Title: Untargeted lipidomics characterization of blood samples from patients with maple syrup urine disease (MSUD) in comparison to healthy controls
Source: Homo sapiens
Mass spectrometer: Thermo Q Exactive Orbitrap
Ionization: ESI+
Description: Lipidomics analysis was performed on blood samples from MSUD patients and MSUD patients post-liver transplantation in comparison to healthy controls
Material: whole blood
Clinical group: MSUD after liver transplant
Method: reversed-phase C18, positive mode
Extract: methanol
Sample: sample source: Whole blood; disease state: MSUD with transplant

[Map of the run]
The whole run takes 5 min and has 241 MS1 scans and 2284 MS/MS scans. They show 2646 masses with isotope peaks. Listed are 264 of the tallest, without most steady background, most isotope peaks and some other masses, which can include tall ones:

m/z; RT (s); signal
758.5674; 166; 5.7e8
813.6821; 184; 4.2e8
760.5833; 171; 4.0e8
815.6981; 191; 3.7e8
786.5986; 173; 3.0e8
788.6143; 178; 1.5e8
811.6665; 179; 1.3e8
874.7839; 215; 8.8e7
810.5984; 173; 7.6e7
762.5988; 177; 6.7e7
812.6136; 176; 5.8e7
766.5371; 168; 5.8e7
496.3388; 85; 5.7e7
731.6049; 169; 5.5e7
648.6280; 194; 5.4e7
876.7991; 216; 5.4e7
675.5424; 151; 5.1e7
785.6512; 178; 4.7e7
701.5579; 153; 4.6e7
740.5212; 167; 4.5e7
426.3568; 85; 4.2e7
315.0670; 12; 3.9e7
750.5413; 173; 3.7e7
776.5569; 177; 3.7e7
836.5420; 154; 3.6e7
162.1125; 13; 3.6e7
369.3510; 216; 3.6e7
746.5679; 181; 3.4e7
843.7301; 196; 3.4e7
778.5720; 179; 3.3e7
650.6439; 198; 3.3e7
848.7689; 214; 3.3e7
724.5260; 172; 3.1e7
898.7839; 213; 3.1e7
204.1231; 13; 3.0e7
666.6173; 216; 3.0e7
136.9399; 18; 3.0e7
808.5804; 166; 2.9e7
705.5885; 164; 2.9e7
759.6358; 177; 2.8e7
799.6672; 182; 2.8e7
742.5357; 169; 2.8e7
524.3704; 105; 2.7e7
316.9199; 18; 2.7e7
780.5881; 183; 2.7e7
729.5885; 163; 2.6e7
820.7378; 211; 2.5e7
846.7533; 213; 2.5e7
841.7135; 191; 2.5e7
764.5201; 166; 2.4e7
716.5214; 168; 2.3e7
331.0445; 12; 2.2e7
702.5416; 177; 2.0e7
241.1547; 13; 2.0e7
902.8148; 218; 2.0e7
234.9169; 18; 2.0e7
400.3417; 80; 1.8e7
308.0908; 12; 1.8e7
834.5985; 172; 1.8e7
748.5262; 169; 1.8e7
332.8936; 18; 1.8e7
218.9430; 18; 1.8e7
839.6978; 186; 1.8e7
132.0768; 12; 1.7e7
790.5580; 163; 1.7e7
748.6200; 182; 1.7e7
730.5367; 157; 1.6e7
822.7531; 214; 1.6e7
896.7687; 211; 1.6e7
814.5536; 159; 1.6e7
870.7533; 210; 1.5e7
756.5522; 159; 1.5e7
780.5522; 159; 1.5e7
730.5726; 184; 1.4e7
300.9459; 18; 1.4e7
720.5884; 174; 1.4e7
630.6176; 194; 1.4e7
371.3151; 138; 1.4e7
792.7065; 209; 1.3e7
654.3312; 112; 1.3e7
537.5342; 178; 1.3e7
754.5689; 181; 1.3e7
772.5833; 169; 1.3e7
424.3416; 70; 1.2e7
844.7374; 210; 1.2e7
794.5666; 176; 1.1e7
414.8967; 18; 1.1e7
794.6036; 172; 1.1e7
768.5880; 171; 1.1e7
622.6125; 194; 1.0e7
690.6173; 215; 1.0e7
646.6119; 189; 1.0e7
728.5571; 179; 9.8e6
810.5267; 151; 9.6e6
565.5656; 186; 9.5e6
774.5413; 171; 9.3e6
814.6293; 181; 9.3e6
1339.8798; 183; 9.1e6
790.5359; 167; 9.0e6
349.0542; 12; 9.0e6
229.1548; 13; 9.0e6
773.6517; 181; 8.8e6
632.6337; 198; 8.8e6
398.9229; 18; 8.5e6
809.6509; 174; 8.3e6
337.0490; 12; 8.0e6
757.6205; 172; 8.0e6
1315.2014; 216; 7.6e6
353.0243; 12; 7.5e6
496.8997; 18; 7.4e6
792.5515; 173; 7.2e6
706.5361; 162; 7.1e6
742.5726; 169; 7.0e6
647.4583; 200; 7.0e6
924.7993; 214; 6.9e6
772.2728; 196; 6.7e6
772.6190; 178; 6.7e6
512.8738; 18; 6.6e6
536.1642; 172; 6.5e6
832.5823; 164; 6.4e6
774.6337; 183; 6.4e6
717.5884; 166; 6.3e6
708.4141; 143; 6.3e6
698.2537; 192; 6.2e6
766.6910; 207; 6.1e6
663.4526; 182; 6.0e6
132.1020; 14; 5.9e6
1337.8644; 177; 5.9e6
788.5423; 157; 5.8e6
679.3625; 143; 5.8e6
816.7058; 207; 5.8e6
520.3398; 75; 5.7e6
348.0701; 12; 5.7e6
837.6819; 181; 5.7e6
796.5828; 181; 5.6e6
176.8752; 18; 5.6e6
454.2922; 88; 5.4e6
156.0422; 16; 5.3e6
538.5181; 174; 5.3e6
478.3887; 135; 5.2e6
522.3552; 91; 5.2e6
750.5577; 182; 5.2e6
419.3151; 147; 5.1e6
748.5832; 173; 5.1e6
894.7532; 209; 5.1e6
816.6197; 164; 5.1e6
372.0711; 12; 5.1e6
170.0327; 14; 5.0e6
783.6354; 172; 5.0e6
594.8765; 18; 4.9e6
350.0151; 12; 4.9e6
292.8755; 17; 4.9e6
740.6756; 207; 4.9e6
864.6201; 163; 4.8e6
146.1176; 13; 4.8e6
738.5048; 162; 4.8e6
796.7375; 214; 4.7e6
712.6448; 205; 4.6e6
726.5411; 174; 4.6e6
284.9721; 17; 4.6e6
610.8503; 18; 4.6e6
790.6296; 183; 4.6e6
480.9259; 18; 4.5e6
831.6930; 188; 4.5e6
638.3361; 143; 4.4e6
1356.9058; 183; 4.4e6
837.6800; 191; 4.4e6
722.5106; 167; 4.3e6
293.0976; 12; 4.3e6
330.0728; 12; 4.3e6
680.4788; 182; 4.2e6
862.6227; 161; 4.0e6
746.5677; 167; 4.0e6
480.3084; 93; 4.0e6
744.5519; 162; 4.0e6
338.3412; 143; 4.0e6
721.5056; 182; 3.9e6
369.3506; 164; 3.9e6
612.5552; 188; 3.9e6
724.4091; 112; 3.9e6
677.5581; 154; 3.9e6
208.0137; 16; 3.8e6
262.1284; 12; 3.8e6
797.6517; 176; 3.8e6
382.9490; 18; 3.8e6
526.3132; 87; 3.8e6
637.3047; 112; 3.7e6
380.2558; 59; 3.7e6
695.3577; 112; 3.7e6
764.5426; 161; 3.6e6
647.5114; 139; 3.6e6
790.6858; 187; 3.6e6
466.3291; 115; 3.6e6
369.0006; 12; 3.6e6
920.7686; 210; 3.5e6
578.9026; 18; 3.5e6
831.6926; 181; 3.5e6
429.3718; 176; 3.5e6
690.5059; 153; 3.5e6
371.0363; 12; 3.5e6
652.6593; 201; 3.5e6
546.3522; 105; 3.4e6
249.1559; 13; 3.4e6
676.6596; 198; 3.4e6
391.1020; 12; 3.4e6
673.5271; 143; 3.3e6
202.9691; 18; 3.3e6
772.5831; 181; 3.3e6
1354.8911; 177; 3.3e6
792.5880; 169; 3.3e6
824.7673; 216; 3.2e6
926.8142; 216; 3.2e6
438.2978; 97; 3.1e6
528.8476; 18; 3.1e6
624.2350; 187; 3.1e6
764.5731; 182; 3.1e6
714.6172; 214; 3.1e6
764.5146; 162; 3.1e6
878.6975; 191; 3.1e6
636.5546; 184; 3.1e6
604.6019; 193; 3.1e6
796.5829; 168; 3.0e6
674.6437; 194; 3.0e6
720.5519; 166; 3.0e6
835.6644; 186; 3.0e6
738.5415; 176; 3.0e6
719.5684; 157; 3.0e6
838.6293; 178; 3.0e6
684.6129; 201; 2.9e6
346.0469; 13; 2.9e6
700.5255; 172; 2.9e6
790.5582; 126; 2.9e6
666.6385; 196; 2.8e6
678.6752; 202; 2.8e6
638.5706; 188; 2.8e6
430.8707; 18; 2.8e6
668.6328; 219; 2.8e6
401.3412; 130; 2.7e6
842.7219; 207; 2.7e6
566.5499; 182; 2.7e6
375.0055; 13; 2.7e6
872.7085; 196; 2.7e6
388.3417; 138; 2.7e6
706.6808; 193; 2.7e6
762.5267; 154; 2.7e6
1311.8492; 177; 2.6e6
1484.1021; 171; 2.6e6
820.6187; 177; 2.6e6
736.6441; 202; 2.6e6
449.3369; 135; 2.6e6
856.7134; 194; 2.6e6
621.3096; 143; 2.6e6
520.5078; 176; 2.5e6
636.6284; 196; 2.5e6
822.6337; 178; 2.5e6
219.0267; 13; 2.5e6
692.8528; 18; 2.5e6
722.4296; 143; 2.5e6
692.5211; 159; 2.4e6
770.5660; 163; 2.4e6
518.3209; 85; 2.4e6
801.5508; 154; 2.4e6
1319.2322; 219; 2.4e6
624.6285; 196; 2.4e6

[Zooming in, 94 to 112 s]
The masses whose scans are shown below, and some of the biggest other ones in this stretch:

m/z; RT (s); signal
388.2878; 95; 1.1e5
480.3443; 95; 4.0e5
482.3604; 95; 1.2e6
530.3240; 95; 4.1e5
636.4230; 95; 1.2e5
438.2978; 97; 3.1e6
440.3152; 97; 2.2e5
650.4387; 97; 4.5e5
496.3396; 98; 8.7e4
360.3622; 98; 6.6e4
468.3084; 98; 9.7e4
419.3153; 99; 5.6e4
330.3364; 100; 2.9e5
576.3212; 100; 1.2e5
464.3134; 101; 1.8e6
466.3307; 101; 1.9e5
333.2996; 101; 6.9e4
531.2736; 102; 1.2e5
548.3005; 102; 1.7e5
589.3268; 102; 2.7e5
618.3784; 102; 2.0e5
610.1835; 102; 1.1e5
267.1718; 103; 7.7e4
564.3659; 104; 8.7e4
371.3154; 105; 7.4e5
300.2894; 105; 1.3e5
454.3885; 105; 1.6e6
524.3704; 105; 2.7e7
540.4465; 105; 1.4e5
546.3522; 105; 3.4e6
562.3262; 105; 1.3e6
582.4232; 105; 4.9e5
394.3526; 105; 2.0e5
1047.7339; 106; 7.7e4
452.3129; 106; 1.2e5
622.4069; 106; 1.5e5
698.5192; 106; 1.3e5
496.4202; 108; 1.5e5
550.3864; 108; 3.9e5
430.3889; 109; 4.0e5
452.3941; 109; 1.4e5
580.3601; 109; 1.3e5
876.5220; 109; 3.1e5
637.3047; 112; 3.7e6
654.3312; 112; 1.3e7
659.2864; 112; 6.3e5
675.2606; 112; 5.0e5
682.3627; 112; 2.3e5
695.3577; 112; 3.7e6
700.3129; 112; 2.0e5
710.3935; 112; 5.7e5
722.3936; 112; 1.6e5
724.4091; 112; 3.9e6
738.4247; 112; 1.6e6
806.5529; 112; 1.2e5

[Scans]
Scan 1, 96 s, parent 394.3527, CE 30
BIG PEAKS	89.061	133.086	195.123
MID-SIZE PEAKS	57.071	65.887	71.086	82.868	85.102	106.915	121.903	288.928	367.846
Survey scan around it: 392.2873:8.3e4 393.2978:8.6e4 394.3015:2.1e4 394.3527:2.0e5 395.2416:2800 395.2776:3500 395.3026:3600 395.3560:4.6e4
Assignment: Likely formula C21H44O5 ([M+NH4]+, ion C21H48NO5+). Confidence 0.93. Likely class: Organooxygen compounds.
Annotated peaks: m/z 195.123 C8H19O5+; m/z 85.102 C6H13+; m/z 71.086 C5H11+; m/z 57.071 C4H9+

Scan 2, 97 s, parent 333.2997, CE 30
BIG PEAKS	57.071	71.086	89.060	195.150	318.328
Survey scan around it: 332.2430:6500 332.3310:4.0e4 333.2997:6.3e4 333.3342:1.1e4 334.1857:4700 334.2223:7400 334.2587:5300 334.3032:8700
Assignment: [M+H]+ of C19H40O4; a weak lead is 2-[2-(2-tridecoxyethoxy)ethoxy]ethanol, CCCCCCCCCCCCCOCCOCCOCCO or something close to it. Confidence 0.69.
Annotated peaks: m/z 71.086 C5H11+; m/z 57.071 C4H9+

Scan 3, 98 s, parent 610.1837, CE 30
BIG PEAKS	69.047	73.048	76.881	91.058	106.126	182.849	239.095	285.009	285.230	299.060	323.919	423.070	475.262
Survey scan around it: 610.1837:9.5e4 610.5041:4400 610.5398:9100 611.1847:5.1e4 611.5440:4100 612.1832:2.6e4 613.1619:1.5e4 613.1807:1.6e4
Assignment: Reads as siloxane background ion. This scan alone may not settle the call. Confidence 0.93.

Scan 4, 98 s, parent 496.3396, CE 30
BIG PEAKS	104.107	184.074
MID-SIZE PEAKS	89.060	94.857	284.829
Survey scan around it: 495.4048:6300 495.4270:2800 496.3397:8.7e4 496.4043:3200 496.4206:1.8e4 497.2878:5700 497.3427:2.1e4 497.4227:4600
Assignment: Lipid: LPC 16:0 (C24H50NO7P, [M+H]+). Branching and the place of the chain on the backbone are not determined.
Annotated peaks: m/z 184.074 C5H15NO4P+; m/z 104.107 C5H14NO+

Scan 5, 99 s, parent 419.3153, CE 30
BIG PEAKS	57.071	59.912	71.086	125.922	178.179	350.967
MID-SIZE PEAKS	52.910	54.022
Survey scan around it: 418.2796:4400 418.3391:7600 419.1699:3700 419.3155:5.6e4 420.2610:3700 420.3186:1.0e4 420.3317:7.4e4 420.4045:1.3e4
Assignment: Ion formula probably C26H43O4+. Some main peaks are unassigned, so the spectrum may be mixed.

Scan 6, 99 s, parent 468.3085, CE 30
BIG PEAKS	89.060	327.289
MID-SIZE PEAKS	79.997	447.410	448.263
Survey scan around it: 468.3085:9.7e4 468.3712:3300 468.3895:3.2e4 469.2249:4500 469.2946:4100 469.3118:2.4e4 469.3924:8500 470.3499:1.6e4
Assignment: Fragments are those of a lysophosphatidylethanolamine. Mass fits LPE 17:0, C22H46NO7P, as [M+H]+.
Annotated peaks: m/z 89.060 C4H9O2+

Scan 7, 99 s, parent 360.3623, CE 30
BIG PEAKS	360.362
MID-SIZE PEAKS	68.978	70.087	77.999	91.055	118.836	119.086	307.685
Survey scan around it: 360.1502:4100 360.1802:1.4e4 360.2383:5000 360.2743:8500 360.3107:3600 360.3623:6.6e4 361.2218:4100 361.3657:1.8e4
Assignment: Ion formula C25H46N+; adduct and structure open.

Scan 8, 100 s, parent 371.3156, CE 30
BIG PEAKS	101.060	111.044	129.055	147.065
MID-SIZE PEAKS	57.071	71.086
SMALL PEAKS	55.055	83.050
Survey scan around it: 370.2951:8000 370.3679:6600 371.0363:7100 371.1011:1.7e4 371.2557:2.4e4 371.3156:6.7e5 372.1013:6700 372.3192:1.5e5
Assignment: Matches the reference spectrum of Di(2-ethylhexyl) adipate. Formula C22H42O4, ion [M+H]+, structure CCCCC(CC)COC(=O)CCCCC(=O)OCC(CC)CCCC. Belongs to Fatty Acyls.
Annotated peaks: m/z 147.065 C6H11O4+; m/z 129.055 C6H9O3+; m/z 111.044 C6H7O2+; m/z 101.060 C5H9O2+; m/z 83.050 C5H7O+; m/z 71.086 C5H11+; m/z 57.071 C4H9+ from *CCCC; m/z 55.055 C4H7+

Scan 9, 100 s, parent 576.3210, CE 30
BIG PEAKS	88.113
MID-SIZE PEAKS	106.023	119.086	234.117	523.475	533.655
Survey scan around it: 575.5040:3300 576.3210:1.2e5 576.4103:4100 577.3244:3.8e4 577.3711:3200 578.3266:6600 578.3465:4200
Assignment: Unknown.

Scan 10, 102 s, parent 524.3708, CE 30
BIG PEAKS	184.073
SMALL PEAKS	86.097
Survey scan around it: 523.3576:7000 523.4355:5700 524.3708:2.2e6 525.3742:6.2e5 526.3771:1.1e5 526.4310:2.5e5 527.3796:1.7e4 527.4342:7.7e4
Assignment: Ion formula C26H55NO7P+; adduct and structure open. Confidence 1.00. Likely class: Glycerophospholipids.
Annotated peaks: m/z 184.073 C5H15NO4P+; m/z 86.097 C5H12N+

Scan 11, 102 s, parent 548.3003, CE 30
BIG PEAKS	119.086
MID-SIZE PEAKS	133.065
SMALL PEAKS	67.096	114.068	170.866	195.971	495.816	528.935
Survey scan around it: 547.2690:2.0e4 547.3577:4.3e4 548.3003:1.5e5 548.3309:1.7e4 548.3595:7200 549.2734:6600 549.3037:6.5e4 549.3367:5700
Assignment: Ranked ion formulas (unconfirmed): C28H47NNaO6S+, score 0.17.

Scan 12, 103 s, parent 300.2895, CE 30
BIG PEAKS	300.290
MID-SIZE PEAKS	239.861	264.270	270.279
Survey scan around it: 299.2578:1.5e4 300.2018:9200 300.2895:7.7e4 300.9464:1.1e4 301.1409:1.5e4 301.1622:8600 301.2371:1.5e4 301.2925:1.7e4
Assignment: Ion formula C18H38NO2+; adduct and structure open. Confidence 0.92.
Possible structures for C18H34O2 [M+NH4]+ (probability): 4-hydroxyoctadec-2-enal, CCCCCCCCCCCCCCC(O)C=CC=O: 0.24; something else: 0.76
Annotated peaks: m/z 300.290 C18H38NO2+ precursor; m/z 270.279 C17H36NO+ loss of CH2O; m/z 264.270 C18H34N+ loss of 2 H2O

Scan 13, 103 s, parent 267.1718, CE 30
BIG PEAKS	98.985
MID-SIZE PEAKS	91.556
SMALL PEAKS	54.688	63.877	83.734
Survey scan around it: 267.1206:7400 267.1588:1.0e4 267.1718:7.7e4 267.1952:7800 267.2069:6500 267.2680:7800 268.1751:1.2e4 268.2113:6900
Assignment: Ion formula C12H28O4P+; adduct and structure open. Confidence 0.98. Likely class: Organic phosphoric acids and derivatives. This scan alone may not settle the call.
Possible structures for C12H27O4P [M+H]+ (probability): Tributyl phosphate, CCCCOP(=O)(OCCCC)OCCCC: 0.31; Triisobutyl phosphate, CC(C)COP(=O)(OCC(C)C)OCC(C)C: 0.05; something else: 0.64
Annotated peaks: m/z 98.985 H4O4P+

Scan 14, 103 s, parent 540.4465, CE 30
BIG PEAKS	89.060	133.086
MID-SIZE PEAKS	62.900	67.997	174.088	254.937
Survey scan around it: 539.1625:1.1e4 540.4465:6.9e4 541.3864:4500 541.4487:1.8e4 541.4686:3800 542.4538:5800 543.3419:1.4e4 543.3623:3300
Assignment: [M+NH4]+ of C28H58O8; a weak lead is CCCCCCCCCCCCCCOCCOCCOCCOCCOCCOCCOCCO or something close to it. Confidence 0.53. Likely class: Organooxygen compounds. This scan alone may not settle the call.

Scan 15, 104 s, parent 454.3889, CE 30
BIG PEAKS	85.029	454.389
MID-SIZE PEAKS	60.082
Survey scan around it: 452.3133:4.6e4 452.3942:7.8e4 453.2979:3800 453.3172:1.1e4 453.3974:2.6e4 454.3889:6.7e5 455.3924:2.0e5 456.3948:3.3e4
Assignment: Ion formula C27H52NO4+; adduct and structure open. Confidence 1.00. Likely class: Fatty Acyls.
Annotated peaks: m/z 454.389 C27H52NO4+ precursor; m/z 85.029 C4H5O2+; m/z 60.082 C3H10N+

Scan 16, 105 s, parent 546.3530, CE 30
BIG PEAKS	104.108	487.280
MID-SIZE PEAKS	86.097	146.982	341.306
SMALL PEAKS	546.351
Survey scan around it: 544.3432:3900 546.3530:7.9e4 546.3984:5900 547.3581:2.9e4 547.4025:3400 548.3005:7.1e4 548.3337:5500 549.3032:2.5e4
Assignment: Elutes with scan 10, and together they fit one molecule, C26H54NO7P, as [M+H]+ there and [M+Na]+ here. [M+Na]+ of LPC 18:0, C26H54NO7P; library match, given at the level the spectrum supports. Compound class: lysophosphatidylcholine.
Annotated peaks: m/z 546.351 C26H54NNaO7P+ precursor; m/z 487.280 C23H45NaO7P+ loss of C3H9N; m/z 341.306 C21H41O3+; m/z 146.982 C2H5NaO4P+; m/z 104.108 C5H14NO+; m/z 86.097 C5H12N+

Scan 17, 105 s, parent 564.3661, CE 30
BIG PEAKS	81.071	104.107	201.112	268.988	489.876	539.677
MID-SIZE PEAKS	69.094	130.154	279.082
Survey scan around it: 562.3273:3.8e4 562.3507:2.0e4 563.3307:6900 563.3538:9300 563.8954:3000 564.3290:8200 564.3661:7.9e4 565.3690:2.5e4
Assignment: Likely the lipid PE 23:1 (C28H54NO8P, [M+H]+). This scan alone may not settle the call. Confidence 0.90.
Annotated peaks: m/z 201.112 C10H17O4+; m/z 104.107 C5H14NO+; m/z 81.071 C6H9+

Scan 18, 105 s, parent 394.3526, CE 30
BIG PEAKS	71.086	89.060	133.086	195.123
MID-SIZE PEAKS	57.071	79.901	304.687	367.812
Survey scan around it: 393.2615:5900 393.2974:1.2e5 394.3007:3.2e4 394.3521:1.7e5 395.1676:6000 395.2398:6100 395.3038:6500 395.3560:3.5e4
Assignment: Likely formula C21H44O5 ([M+NH4]+, ion C21H48NO5+). Confidence 0.94. Likely class: Organooxygen compounds.
Annotated peaks: m/z 195.123 C8H19O5+; m/z 71.086 C5H11+; m/z 57.071 C4H9+

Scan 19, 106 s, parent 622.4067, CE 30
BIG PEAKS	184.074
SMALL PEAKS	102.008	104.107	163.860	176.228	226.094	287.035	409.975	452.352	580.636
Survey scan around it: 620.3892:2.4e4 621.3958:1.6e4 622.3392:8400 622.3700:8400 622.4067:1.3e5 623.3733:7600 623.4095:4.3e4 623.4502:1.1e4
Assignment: Likely the lipid PC 23:1;O (C31H60NO9P, [M+H]+). Confidence 0.80.
Annotated peaks: m/z 452.352 C23H51NO5P+; m/z 184.074 C5H15NO4P+; m/z 104.107 C5H14NO+

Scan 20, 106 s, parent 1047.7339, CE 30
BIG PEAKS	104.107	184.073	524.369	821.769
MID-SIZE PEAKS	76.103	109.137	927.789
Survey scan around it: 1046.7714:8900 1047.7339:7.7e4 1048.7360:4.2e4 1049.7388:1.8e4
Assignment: Ion formula C52H109N2O14P2+; adduct and structure open. Confidence 0.93.
Annotated peaks: m/z 184.073 C5H15NO4P+; m/z 104.107 C5H14NO+

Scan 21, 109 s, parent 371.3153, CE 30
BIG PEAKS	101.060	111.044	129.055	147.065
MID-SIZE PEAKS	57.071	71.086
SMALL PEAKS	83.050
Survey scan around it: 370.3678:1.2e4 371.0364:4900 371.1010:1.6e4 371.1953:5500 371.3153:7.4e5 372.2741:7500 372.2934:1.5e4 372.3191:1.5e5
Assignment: C22H42O4, seen as [M+H]+. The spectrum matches Di(2-ethylhexyl) adipate, C(C)C(CCCC)COC(=O)CCCCC(=O)OCC(CC)CCCC (MSI level 2). Regioisomers cannot be ruled out by MS2. Compound class: Lipids and lipid-like molecules / Fatty Acyls.
Annotated peaks: m/z 147.065 C6H11O4+; m/z 129.055 C6H9O3+; m/z 111.044 C6H7O2+; m/z 101.060 C5H9O2+; m/z 83.050 C5H7O+; m/z 71.086 C5H11+; m/z 57.071 C4H9+ from *CCCC

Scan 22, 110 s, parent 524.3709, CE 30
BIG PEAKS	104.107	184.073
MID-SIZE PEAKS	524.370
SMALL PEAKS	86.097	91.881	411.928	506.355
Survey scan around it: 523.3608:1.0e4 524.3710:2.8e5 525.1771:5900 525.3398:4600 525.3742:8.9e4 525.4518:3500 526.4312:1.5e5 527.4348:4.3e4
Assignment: Comes out with scan 16, and together they fit one molecule, C26H54NO7P, as [M+Na]+ there and [M+H]+ here. lysophosphatidylcholine; LPC 18:0; C26H54NO7P; [M+H]+.
Annotated peaks: m/z 524.370 C26H55NO7P+ precursor; m/z 184.073 C5H15NO4P+; m/z 104.107 C5H14NO+; m/z 86.097 C5H12N+

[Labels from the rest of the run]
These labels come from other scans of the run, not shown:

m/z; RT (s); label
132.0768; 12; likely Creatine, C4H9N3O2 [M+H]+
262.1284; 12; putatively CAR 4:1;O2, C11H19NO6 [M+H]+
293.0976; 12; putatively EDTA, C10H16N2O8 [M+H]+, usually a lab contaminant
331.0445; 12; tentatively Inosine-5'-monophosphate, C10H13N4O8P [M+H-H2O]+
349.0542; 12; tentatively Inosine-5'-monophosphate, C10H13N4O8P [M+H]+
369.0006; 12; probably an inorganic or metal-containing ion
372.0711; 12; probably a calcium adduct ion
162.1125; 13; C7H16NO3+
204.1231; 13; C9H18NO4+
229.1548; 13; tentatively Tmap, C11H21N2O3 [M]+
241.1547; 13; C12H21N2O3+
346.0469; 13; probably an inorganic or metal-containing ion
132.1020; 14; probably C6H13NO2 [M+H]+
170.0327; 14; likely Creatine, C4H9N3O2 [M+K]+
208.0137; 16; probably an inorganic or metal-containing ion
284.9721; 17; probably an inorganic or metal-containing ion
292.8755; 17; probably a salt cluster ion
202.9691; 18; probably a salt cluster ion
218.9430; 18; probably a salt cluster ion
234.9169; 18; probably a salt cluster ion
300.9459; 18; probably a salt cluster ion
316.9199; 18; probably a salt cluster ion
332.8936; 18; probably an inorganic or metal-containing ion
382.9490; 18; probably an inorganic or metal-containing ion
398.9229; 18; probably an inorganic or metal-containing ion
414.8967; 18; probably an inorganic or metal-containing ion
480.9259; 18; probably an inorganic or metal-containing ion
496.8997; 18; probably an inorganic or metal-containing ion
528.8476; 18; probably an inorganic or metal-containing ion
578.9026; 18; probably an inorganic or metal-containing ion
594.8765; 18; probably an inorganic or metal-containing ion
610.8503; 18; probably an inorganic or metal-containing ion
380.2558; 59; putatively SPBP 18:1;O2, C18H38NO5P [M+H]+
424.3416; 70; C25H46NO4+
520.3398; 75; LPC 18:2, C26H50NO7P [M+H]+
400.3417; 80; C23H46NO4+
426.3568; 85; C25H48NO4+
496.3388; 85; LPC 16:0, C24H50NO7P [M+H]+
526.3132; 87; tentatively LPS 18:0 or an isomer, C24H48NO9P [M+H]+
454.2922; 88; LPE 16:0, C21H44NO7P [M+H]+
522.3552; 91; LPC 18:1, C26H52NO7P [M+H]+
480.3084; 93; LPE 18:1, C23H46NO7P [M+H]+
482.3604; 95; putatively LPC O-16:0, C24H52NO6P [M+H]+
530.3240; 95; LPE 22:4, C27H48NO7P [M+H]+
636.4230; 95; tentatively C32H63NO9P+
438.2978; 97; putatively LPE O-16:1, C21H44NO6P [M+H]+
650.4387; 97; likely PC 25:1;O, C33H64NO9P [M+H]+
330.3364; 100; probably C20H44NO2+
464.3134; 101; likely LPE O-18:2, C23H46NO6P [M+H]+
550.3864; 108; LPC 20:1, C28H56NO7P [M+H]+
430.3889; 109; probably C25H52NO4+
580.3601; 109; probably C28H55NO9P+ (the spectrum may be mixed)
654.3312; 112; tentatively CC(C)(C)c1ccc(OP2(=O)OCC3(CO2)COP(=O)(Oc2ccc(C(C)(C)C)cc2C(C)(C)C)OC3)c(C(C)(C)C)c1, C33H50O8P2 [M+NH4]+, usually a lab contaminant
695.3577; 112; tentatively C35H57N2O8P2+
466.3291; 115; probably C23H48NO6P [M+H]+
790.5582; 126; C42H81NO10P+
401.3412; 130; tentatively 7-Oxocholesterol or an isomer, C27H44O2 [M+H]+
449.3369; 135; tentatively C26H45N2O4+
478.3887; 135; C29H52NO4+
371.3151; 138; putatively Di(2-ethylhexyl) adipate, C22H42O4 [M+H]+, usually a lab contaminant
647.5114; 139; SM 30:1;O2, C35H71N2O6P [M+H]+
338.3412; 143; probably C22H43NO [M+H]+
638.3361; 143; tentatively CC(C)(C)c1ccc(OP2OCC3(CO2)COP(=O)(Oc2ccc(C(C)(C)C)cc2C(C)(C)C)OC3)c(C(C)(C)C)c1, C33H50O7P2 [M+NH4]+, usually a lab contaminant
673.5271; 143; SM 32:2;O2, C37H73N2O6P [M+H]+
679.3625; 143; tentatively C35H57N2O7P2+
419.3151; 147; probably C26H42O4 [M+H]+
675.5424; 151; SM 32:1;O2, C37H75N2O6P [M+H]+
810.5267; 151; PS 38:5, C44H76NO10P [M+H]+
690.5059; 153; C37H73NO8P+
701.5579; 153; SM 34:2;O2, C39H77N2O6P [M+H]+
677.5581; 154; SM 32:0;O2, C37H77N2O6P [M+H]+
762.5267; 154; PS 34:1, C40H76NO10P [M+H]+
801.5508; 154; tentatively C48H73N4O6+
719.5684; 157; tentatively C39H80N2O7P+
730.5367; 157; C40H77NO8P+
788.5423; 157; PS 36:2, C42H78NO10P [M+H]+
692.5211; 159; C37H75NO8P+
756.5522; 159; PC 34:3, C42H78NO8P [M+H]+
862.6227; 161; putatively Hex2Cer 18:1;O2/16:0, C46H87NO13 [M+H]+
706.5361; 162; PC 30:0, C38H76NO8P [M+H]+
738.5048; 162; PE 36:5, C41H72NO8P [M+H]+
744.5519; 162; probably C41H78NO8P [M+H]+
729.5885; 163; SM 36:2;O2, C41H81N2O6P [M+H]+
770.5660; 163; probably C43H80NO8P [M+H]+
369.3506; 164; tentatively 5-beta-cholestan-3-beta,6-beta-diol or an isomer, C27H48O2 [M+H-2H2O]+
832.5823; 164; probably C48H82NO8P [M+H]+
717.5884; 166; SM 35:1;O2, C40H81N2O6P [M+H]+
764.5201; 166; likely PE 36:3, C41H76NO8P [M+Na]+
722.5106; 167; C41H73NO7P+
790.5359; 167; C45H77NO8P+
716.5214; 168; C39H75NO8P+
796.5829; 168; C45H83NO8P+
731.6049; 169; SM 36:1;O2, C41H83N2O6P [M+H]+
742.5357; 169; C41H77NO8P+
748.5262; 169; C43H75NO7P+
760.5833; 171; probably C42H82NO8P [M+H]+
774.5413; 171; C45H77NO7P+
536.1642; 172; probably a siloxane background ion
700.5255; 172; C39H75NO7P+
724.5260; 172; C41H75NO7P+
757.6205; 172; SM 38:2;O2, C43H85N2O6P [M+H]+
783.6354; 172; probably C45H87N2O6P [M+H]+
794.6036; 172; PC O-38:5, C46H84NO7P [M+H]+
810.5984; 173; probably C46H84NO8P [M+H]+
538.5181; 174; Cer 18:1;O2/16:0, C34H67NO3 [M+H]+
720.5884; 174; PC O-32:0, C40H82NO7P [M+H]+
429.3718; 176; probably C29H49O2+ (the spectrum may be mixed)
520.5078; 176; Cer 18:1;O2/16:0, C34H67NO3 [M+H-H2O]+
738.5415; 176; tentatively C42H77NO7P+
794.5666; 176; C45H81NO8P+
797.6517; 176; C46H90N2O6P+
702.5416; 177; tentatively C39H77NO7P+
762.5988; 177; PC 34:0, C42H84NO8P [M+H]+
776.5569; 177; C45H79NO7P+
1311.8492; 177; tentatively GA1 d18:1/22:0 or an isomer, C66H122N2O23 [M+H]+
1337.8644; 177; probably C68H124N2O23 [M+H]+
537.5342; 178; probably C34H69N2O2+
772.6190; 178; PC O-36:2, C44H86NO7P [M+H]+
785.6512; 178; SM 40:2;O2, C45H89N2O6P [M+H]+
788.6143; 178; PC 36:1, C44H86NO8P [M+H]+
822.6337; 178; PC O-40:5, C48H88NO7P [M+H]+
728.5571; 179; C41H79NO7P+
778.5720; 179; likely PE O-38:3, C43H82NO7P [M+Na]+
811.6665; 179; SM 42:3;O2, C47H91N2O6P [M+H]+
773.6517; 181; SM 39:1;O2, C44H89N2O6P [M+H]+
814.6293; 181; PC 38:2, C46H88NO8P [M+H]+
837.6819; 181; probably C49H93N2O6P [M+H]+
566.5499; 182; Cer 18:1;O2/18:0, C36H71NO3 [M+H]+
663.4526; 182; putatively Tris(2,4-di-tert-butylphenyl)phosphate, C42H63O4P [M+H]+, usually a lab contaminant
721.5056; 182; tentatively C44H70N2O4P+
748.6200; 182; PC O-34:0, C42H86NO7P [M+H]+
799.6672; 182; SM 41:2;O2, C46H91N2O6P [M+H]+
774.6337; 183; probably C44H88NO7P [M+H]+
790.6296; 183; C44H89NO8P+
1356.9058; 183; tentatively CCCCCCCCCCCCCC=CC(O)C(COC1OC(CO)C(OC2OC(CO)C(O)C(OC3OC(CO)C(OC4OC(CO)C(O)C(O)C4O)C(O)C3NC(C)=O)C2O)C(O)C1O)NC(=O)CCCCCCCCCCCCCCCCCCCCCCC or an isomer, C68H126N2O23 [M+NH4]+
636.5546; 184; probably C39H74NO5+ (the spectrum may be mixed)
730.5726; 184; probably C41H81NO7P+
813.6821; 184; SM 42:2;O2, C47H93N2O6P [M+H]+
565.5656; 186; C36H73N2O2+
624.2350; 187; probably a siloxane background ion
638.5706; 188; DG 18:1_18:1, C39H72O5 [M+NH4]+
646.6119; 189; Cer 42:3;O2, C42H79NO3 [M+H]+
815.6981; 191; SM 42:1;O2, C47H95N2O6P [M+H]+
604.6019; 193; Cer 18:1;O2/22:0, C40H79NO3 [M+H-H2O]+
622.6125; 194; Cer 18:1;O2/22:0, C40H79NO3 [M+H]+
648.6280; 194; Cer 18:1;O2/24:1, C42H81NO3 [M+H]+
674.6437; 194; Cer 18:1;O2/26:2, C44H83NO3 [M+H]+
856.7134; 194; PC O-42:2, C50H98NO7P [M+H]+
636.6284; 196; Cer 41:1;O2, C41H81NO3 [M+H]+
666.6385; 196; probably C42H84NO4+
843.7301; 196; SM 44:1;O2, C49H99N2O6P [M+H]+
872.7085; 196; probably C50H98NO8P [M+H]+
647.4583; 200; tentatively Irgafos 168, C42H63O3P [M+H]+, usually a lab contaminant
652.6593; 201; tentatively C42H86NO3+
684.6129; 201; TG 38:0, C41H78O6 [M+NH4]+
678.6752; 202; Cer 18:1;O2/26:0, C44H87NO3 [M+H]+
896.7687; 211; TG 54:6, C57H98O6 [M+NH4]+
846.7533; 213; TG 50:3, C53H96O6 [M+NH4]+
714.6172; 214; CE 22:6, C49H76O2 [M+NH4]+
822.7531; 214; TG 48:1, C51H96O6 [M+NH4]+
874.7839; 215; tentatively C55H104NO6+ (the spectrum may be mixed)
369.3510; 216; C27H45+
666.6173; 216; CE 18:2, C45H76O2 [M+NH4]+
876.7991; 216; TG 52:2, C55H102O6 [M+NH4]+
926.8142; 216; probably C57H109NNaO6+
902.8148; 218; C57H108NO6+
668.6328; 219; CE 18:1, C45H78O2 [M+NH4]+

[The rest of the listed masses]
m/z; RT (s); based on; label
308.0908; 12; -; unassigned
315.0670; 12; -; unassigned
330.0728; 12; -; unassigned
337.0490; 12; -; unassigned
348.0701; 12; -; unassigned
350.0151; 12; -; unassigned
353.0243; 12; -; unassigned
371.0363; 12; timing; probably [M+Na]+ of the molecule that gives 349.0542 (tentatively Inosine-5'-monophosphate)
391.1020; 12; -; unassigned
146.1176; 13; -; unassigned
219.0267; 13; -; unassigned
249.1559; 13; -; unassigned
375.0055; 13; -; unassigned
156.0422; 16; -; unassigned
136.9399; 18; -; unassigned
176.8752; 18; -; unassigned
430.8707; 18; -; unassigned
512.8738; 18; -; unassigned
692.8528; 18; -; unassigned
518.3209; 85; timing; probably [M+Na]+ of the molecule that gives 496.3388 (LPC 16:0)
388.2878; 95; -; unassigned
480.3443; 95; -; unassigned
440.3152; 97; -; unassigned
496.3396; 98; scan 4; LPC 16:0, C24H50NO7P [M+H]+
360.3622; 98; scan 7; probably C25H46N+
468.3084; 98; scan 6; LPE 17:0, C22H46NO7P [M+H]+
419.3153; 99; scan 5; tentatively C26H43O4+ (the spectrum may be mixed)
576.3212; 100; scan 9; unassigned
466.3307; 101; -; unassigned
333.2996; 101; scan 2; tentatively 2-[2-(2-tridecoxyethoxy)ethoxy]ethanol or an isomer, C19H40O4 [M+H]+, usually a lab contaminant
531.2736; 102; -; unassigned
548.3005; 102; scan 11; unassigned
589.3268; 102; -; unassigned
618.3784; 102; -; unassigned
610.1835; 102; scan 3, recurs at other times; probably a siloxane background ion (perhaps background, or a peak's tail)
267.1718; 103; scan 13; probably C12H28O4P+
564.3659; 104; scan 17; likely PE 23:1, C28H54NO8P [M+H]+
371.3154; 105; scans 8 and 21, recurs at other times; putatively Di(2-ethylhexyl) adipate, C22H42O4 [M+H]+, usually a lab contaminant (perhaps background, or a peak's tail)
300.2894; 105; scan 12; C18H38NO2+
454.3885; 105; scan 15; C27H52NO4+
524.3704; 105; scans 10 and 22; LPC 18:0, C26H54NO7P [M+H]+
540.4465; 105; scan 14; tentatively CCCCCCCCCCCCCCOCCOCCOCCOCCOCCOCCOCCO or an isomer, C28H58O8 [M+NH4]+, usually a lab contaminant
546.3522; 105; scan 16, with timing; probably [M+Na]+ of the molecule that gives 524.3704 (LPC 18:0)
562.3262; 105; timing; probably [M+K]+ of the molecule that gives 524.3704 (LPC 18:0)
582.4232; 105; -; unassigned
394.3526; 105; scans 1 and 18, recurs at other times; probably C21H44O5 [M+NH4]+ (perhaps background, or a peak's tail)
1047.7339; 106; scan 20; C52H109N2O14P2+
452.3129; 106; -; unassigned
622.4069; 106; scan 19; likely PC 23:1;O, C31H60NO9P [M+H]+
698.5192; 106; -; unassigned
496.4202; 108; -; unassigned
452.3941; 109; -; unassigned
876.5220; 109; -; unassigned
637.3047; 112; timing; probably [M+H]+ of the molecule that gives 654.3312 (C33H50O8P2), usually a lab contaminant
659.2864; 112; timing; probably [M+Na]+ of the molecule that gives 654.3312 (C33H50O8P2), usually a lab contaminant
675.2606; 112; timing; probably [M+K]+ of the molecule that gives 654.3312 (C33H50O8P2), usually a lab contaminant
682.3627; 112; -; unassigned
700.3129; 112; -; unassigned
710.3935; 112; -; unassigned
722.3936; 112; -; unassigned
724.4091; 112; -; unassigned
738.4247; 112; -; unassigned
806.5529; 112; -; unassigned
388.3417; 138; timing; probably [M+NH4]+ of the molecule that gives 371.3151 (putatively Di(2-ethylhexyl) adipate), usually a lab contaminant
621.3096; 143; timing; probably [M+H]+ of the molecule that gives 638.3361 (C33H50O7P2), usually a lab contaminant
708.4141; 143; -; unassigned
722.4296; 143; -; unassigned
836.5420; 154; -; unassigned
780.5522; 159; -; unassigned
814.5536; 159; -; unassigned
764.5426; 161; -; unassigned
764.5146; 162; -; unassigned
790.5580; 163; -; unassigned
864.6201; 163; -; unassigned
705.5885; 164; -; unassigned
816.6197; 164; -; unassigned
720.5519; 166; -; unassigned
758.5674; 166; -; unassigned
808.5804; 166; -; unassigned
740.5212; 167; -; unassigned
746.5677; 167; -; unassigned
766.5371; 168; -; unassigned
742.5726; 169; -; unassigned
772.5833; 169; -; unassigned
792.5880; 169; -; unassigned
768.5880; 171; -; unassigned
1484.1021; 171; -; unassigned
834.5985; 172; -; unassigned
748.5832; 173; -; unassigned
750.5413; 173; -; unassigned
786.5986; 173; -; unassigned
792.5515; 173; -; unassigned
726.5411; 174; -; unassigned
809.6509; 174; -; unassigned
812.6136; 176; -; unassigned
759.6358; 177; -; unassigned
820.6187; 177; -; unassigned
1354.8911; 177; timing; probably [M+NH4]+ of the molecule that gives 1337.8644 (C68H124N2O23)
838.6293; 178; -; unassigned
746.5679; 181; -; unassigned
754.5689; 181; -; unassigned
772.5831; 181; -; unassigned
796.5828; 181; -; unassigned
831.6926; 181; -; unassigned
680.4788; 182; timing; probably [M+NH4]+ of the molecule that gives 663.4526 (putatively Tris(2,4-di-tert-butylphenyl)phosphate), usually a lab contaminant
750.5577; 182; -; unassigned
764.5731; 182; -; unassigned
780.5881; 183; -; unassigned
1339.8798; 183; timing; probably [M+H]+ of the molecule that gives 1356.9058 (C68H126N2O23)
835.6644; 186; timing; probably [M+Na]+ of the molecule that gives 813.6821 (SM 42:2;O2)
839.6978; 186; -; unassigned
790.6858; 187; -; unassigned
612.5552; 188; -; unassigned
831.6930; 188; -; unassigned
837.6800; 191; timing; probably [M+Na]+ of the molecule that gives 815.6981 (SM 42:1;O2)
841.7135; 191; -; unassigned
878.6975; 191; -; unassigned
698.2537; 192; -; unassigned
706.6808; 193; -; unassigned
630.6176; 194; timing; probably [M+H-H2O]+ of the molecule that gives 648.6280 (Cer 18:1;O2/24:1)
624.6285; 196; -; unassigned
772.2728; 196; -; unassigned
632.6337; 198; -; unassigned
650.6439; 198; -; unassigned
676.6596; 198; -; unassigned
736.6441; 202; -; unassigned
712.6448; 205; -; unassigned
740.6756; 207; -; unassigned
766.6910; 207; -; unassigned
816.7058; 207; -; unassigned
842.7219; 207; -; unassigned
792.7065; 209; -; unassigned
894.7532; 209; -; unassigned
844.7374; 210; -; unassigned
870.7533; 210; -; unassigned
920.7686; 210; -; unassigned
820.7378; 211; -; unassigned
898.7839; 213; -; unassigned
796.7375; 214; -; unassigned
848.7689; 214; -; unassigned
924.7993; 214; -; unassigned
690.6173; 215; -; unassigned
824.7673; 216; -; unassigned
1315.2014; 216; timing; probably [2M+NH4]+ of the molecule that gives 666.6173 (CE 18:2)
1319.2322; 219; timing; probably [2M+NH4]+ of the molecule that gives 668.6328 (CE 18:1)

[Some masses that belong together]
- At 12 s, 2 masses probably come from one molecule, tentatively Inosine-5'-monophosphate (C10H13N4O8P): 349.0542 [M+H]+ and 371.0363 [M+Na]+.
- At 85 s, 2 masses probably come from one molecule, LPC 16:0 (C24H50NO7P): 496.3388 [M+H]+ and 518.3209 [M+Na]+.
- At 105 s, 3 masses probably come from one molecule, LPC 18:0 (C26H54NO7P): 524.3704 [M+H]+, 546.3522 [M+Na]+ and 562.3262 [M+K]+.
- At 112 s, 4 masses probably come from one molecule, tentatively CC(C)(C)c1ccc(OP2(=O)OCC3(CO2)COP(=O)(Oc2ccc(C(C)(C)C)cc2C(C)(C)C)OC3)c(C(C)(C)C)c1 (C33H50O8P2), usually a lab contaminant: 654.3312 [M+NH4]+, 637.3047 [M+H]+, 659.2864 [M+Na]+ and 675.2606 [M+K]+.
- At 138 s, 2 masses probably come from one molecule, putatively Di(2-ethylhexyl) adipate (C22H42O4), usually a lab contaminant: 371.3151 [M+H]+ and 388.3417 [M+NH4]+.
- At 143 s, 2 masses probably come from one molecule, tentatively CC(C)(C)c1ccc(OP2OCC3(CO2)COP(=O)(Oc2ccc(C(C)(C)C)cc2C(C)(C)C)OC3)c(C(C)(C)C)c1 (C33H50O7P2), usually a lab contaminant: 638.3361 [M+NH4]+ and 621.3096 [M+H]+.
- At 177 s, 2 masses probably come from one molecule, C68H124N2O23: 1337.8644 [M+H]+ and 1354.8911 [M+NH4]+.
- At 182 s, 2 masses probably come from one molecule, putatively Tris(2,4-di-tert-butylphenyl)phosphate (C42H63O4P), usually a lab contaminant: 663.4526 [M+H]+ and 680.4788 [M+NH4]+.
- At 183 s, 2 masses probably come from one molecule, tentatively CCCCCCCCCCCCCC=CC(O)C(COC1OC(CO)C(OC2OC(CO)C(O)C(OC3OC(CO)C(OC4OC(CO)C(O)C(O)C4O)C(O)C3NC(C)=O)C2O)C(O)C1O)NC(=O)CCCCCCCCCCCCCCCCCCCCCCC or an isomer (C68H126N2O23): 1356.9058 [M+NH4]+ and 1339.8798 [M+H]+.
- At 184 s, 2 masses probably come from one molecule, SM 42:2;O2 (C47H93N2O6P): 813.6821 [M+H]+ and 835.6644 [M+Na]+.
- At 191 s, 2 masses probably come from one molecule, SM 42:1;O2 (C47H95N2O6P): 815.6981 [M+H]+ and 837.6800 [M+Na]+.
- At 194 s, 2 masses probably come from one molecule, Cer 18:1;O2/24:1 (C42H81NO3): 648.6280 [M+H]+ and 630.6176 [M+H-H2O]+.
- At 216 s, 2 masses probably come from one molecule, CE 18:2 (C45H76O2): 666.6173 [M+NH4]+ and 1315.2014 [2M+NH4]+.
- At 219 s, 2 masses probably come from one molecule, CE 18:1 (C45H78O2): 668.6328 [M+NH4]+ and 1319.2322 [2M+NH4]+.